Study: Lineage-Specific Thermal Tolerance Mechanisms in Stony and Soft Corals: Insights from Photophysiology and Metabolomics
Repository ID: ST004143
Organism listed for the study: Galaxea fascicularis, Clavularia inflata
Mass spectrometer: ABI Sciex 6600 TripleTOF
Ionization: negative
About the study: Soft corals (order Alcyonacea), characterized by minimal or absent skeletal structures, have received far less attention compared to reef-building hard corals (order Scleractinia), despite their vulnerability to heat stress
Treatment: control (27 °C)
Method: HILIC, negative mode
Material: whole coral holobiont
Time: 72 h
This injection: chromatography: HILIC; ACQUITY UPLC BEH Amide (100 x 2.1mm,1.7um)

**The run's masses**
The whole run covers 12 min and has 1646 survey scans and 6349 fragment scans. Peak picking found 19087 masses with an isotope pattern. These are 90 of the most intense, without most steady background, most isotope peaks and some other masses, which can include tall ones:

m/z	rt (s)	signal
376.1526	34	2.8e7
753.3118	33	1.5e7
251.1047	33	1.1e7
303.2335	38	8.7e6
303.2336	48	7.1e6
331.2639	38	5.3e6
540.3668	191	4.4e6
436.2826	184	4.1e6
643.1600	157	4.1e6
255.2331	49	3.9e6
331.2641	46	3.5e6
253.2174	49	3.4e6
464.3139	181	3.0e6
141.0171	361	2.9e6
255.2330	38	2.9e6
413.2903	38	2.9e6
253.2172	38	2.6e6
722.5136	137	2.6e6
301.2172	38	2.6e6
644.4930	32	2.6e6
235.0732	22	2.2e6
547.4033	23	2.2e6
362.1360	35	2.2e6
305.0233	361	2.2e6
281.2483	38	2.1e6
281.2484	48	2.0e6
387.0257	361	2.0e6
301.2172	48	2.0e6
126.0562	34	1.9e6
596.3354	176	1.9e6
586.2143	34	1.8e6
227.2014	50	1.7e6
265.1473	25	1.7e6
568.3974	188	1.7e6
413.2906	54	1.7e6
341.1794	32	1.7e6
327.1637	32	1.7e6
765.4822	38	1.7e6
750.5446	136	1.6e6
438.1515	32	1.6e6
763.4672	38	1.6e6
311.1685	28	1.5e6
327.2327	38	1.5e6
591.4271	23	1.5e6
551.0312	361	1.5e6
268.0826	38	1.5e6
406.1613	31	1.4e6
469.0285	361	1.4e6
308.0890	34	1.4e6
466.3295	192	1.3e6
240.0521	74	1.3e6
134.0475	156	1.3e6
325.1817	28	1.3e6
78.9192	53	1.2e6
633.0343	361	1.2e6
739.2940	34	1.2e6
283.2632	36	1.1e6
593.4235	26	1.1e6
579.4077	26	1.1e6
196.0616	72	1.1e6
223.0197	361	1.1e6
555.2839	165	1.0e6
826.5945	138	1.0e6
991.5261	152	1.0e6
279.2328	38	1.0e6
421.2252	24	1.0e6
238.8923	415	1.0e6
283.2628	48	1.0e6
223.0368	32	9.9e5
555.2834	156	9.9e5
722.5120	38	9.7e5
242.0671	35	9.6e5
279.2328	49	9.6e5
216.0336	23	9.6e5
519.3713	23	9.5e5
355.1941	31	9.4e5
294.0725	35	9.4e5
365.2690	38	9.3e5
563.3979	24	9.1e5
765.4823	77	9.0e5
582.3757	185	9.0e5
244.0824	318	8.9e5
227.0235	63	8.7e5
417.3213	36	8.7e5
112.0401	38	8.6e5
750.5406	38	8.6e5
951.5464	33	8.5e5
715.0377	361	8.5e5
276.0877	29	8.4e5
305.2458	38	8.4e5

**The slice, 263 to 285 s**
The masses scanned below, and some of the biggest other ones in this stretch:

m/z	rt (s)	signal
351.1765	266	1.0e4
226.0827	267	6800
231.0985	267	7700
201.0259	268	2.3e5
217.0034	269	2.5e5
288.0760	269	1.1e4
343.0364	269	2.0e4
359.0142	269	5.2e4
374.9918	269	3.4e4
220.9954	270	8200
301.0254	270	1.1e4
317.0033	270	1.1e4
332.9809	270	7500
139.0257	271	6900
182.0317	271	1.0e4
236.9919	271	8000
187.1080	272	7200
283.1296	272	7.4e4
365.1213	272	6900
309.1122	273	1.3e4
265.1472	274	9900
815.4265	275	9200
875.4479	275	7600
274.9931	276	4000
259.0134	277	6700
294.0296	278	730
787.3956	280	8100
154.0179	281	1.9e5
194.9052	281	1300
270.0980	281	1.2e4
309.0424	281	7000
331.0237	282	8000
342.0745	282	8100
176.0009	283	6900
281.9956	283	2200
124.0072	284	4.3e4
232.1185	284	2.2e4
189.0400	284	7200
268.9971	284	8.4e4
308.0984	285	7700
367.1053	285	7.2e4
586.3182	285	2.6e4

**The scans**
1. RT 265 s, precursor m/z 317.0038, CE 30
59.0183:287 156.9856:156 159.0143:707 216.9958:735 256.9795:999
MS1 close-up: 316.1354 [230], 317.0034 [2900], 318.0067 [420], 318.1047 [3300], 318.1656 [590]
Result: Candidate ion formulas, none certain: C11H7F2N2O5S- 0.59; C11H4F3N2O6- 0.29. Top candidate: [M-H]- of C11H8F2N2O5S.

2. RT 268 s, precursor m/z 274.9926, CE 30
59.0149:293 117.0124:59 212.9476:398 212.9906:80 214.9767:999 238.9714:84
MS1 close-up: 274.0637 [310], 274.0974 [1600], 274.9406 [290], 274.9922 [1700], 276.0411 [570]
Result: Likely inorganic or metal-containing ion. (p = 0.80)

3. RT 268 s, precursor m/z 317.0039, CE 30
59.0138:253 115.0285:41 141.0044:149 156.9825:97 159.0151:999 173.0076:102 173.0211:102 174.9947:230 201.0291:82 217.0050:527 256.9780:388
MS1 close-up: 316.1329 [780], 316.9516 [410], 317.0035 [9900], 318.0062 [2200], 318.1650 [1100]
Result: Candidate ion formulas, none certain: C11H7F2N2O5S- 0.59; C11H4F3N2O6- 0.26. Top candidate: [M-H]- of C11H8F2N2O5S. Under C11H7F2N2O5S-: fragment formulas: 174.9947 C5HF2N2O3-, 59.0138 C2H3O2-.

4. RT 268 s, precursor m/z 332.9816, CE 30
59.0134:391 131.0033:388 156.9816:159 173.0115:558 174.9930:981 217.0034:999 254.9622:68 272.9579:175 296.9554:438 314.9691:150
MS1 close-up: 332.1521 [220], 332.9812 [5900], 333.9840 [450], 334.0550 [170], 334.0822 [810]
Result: Precursor loses H2O to 314.9691. Fragments with one fitting formula: 59.0134 C2H3O2-.

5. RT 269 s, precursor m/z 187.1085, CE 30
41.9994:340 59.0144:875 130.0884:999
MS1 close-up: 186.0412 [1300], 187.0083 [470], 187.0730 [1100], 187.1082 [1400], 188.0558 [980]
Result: Likely formula C8H16N2O3 ([M-H]-, ion C8H15N2O3-). (p = 0.98) The spectrum may be mixed.
Ranked candidates for C8H16N2O3 [M-H]-: Gly-Leu, CC(C)CC(NC(=O)CN)C(=O)O, p=0.34; other, p=0.66
Fragment ions: 41.9994 CNO-; 59.0144 C2H3O2-; 130.0884 C6H12NO2-

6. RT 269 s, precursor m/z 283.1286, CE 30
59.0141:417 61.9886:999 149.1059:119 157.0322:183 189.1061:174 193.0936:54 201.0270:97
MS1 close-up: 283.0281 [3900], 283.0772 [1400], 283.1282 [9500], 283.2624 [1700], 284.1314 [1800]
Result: Fragments with one fitting formula: 59.0141 C2H3O2-. Candidate ion formulas, none certain: C13H19N2O5- 0.36.

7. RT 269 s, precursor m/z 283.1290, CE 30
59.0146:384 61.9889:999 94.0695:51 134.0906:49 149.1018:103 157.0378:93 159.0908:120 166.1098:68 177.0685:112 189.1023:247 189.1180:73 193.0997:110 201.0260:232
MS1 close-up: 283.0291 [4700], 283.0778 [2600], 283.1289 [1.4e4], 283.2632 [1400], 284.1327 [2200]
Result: Candidate ion formulas, none certain: C13H19N2O5- 0.58. Under C13H19N2O5-: assigned product ions: 193.0997 C10H13N2O2-, 189.1023 C11H13N2O-, 59.0146 C2H3O2-.

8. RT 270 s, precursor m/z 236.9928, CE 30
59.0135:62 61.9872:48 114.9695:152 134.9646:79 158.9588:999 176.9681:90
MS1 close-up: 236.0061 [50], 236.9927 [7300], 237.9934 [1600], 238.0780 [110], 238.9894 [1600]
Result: Likely inorganic or metal-containing ion. (p = 0.80)

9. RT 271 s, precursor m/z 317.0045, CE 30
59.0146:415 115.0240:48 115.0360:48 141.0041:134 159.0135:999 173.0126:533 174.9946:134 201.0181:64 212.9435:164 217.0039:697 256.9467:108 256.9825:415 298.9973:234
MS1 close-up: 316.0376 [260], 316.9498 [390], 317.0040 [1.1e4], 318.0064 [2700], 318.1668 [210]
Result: Precursor loses C2H4O2 to 256.9825. Fragments with one fitting formula: 59.0146 C2H3O2-.

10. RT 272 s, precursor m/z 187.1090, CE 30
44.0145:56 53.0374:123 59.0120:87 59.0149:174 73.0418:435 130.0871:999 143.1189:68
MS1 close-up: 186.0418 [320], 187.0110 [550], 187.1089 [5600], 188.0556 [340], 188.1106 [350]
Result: Likely formula C8H16N2O3 ([M-H]-, ion C8H15N2O3-). (p = 0.89).
Ranked candidates for C8H16N2O3 [M-H]-: Gly-Leu, CC(C)CC(NC(=O)CN)C(=O)O, p=0.15; Gly-Ile, CCC(C)C(NC(=O)CN)C(=O)O, p=0.05; other, p=0.80
Fragment ions: 44.0145 CH2NO-; 59.0149 C2H3O2-; 73.0418 C2H5N2O-; 130.0871 C6H12NO2-; 143.1189 C7H15N2O-

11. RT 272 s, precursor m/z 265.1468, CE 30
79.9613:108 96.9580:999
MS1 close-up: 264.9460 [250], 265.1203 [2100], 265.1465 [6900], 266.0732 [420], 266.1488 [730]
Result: The ion is C12H25O4S-. A better scan would help confirm this. Some main peaks are unassigned, so the spectrum may be mixed.

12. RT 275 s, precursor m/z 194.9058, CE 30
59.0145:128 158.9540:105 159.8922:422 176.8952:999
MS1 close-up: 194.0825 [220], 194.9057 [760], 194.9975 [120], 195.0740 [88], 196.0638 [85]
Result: Likely inorganic or metal-containing ion. A better scan would help confirm this. (p = 0.78)

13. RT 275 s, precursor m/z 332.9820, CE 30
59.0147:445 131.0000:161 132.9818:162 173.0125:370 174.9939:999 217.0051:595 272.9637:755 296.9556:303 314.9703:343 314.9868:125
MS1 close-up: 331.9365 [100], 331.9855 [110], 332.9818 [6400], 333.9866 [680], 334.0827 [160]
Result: Precursor loses H2O to 314.9703. Fragments with one fitting formula: 59.0147 C2H3O2-.

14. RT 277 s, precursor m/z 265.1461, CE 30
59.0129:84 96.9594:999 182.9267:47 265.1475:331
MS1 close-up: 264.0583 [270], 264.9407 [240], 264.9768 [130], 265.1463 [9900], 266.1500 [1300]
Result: [M-H]- of C12H26O4S; probably Dodecyl sulfate, CCCCCCCCCCCCOS(=O)(=O)O or a near isomer. (p = 0.72). Class: Organic sulfuric acids and derivatives.
Ranked candidates for C12H26O4S [M-H]-: Dodecyl sulfate, CCCCCCCCCCCCOS(=O)(=O)O, p=0.48; other, p=0.52
Fragment ions: 59.0129 C2H3O2-; 96.9594 HO4S-; 265.1475 C12H25O4S- precursor

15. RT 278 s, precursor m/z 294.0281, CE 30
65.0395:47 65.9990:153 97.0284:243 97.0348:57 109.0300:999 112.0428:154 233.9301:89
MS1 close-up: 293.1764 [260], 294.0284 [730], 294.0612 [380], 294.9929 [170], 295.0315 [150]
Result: Ion formula probably C9H12NO8S-. This ion alone may not settle the call. (p = 0.64).
Fragment ions: 65.0395 C5H5-; 65.9990 C3NO-; 97.0284 C5H5O2-; 109.0300 C6H5O2-

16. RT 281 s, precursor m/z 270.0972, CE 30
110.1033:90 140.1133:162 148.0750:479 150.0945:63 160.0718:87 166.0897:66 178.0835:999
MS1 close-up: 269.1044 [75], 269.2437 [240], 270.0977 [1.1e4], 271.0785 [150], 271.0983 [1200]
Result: The ion is C12H16NO6-. A better scan would help confirm this.

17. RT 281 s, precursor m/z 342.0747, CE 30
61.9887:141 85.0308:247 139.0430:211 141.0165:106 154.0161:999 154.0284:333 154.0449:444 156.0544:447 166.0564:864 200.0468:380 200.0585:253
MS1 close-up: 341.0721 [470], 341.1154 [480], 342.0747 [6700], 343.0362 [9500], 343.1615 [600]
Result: Candidate ion formulas, none certain: C13H16N3O6S- 0.69. Under C13H16N3O6S-: fragments: 200.0468 C10H6N3O2-, 154.0449 C6H8N3S-, 154.0161 C3H8NO4S-, 139.0430 C4H11O3S-, 85.0308 C4H5O2-.

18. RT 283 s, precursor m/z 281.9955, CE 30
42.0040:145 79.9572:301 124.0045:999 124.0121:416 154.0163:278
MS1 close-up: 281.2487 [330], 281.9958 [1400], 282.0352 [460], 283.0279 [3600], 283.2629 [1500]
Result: Candidate ion formulas, none certain: C6H9N3O6PS- 0.15.

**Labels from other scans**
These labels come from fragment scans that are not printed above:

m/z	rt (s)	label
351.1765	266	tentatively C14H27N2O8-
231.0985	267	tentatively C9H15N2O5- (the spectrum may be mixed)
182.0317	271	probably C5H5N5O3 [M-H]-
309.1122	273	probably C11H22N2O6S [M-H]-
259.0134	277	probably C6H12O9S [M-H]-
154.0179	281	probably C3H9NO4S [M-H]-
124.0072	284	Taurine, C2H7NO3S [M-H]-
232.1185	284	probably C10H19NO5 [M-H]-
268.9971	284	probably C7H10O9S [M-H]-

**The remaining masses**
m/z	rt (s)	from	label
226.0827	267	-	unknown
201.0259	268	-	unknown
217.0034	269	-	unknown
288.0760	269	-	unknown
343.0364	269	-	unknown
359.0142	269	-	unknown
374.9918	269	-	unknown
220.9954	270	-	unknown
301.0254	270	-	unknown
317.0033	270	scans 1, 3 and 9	unknown
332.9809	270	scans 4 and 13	unknown
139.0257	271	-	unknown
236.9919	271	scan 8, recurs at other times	probably an inorganic or metal-containing ion (perhaps background, or a peak's tail)
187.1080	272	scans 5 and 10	probably C8H16N2O3 [M-H]- (the spectrum may be mixed)
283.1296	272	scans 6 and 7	unknown
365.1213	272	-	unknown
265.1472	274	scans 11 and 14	likely Dodecyl sulfate or an isomer, C12H26O4S [M-H]-, usually a lab contaminant
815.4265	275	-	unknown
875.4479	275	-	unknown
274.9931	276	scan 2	probably an inorganic or metal-containing ion
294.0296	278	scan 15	tentatively C9H12NO8S-
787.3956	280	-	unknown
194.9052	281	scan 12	probably an inorganic or metal-containing ion
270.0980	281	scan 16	probably C12H16NO6-
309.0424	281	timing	probably [2M-H]- of the molecule that gives 154.0179 (C3H9NO4S)
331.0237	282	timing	probably [2M+Na-2H]- of the molecule that gives 154.0179 (C3H9NO4S)
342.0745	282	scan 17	unknown
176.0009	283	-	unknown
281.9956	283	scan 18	unknown
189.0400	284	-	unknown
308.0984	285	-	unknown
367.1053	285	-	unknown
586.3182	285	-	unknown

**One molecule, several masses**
- At 281 s, 3 masses probably come from one molecule, C3H9NO4S: 154.0179 [M-H]-, 309.0424 [2M-H]- and 331.0237 [2M+Na-2H]-.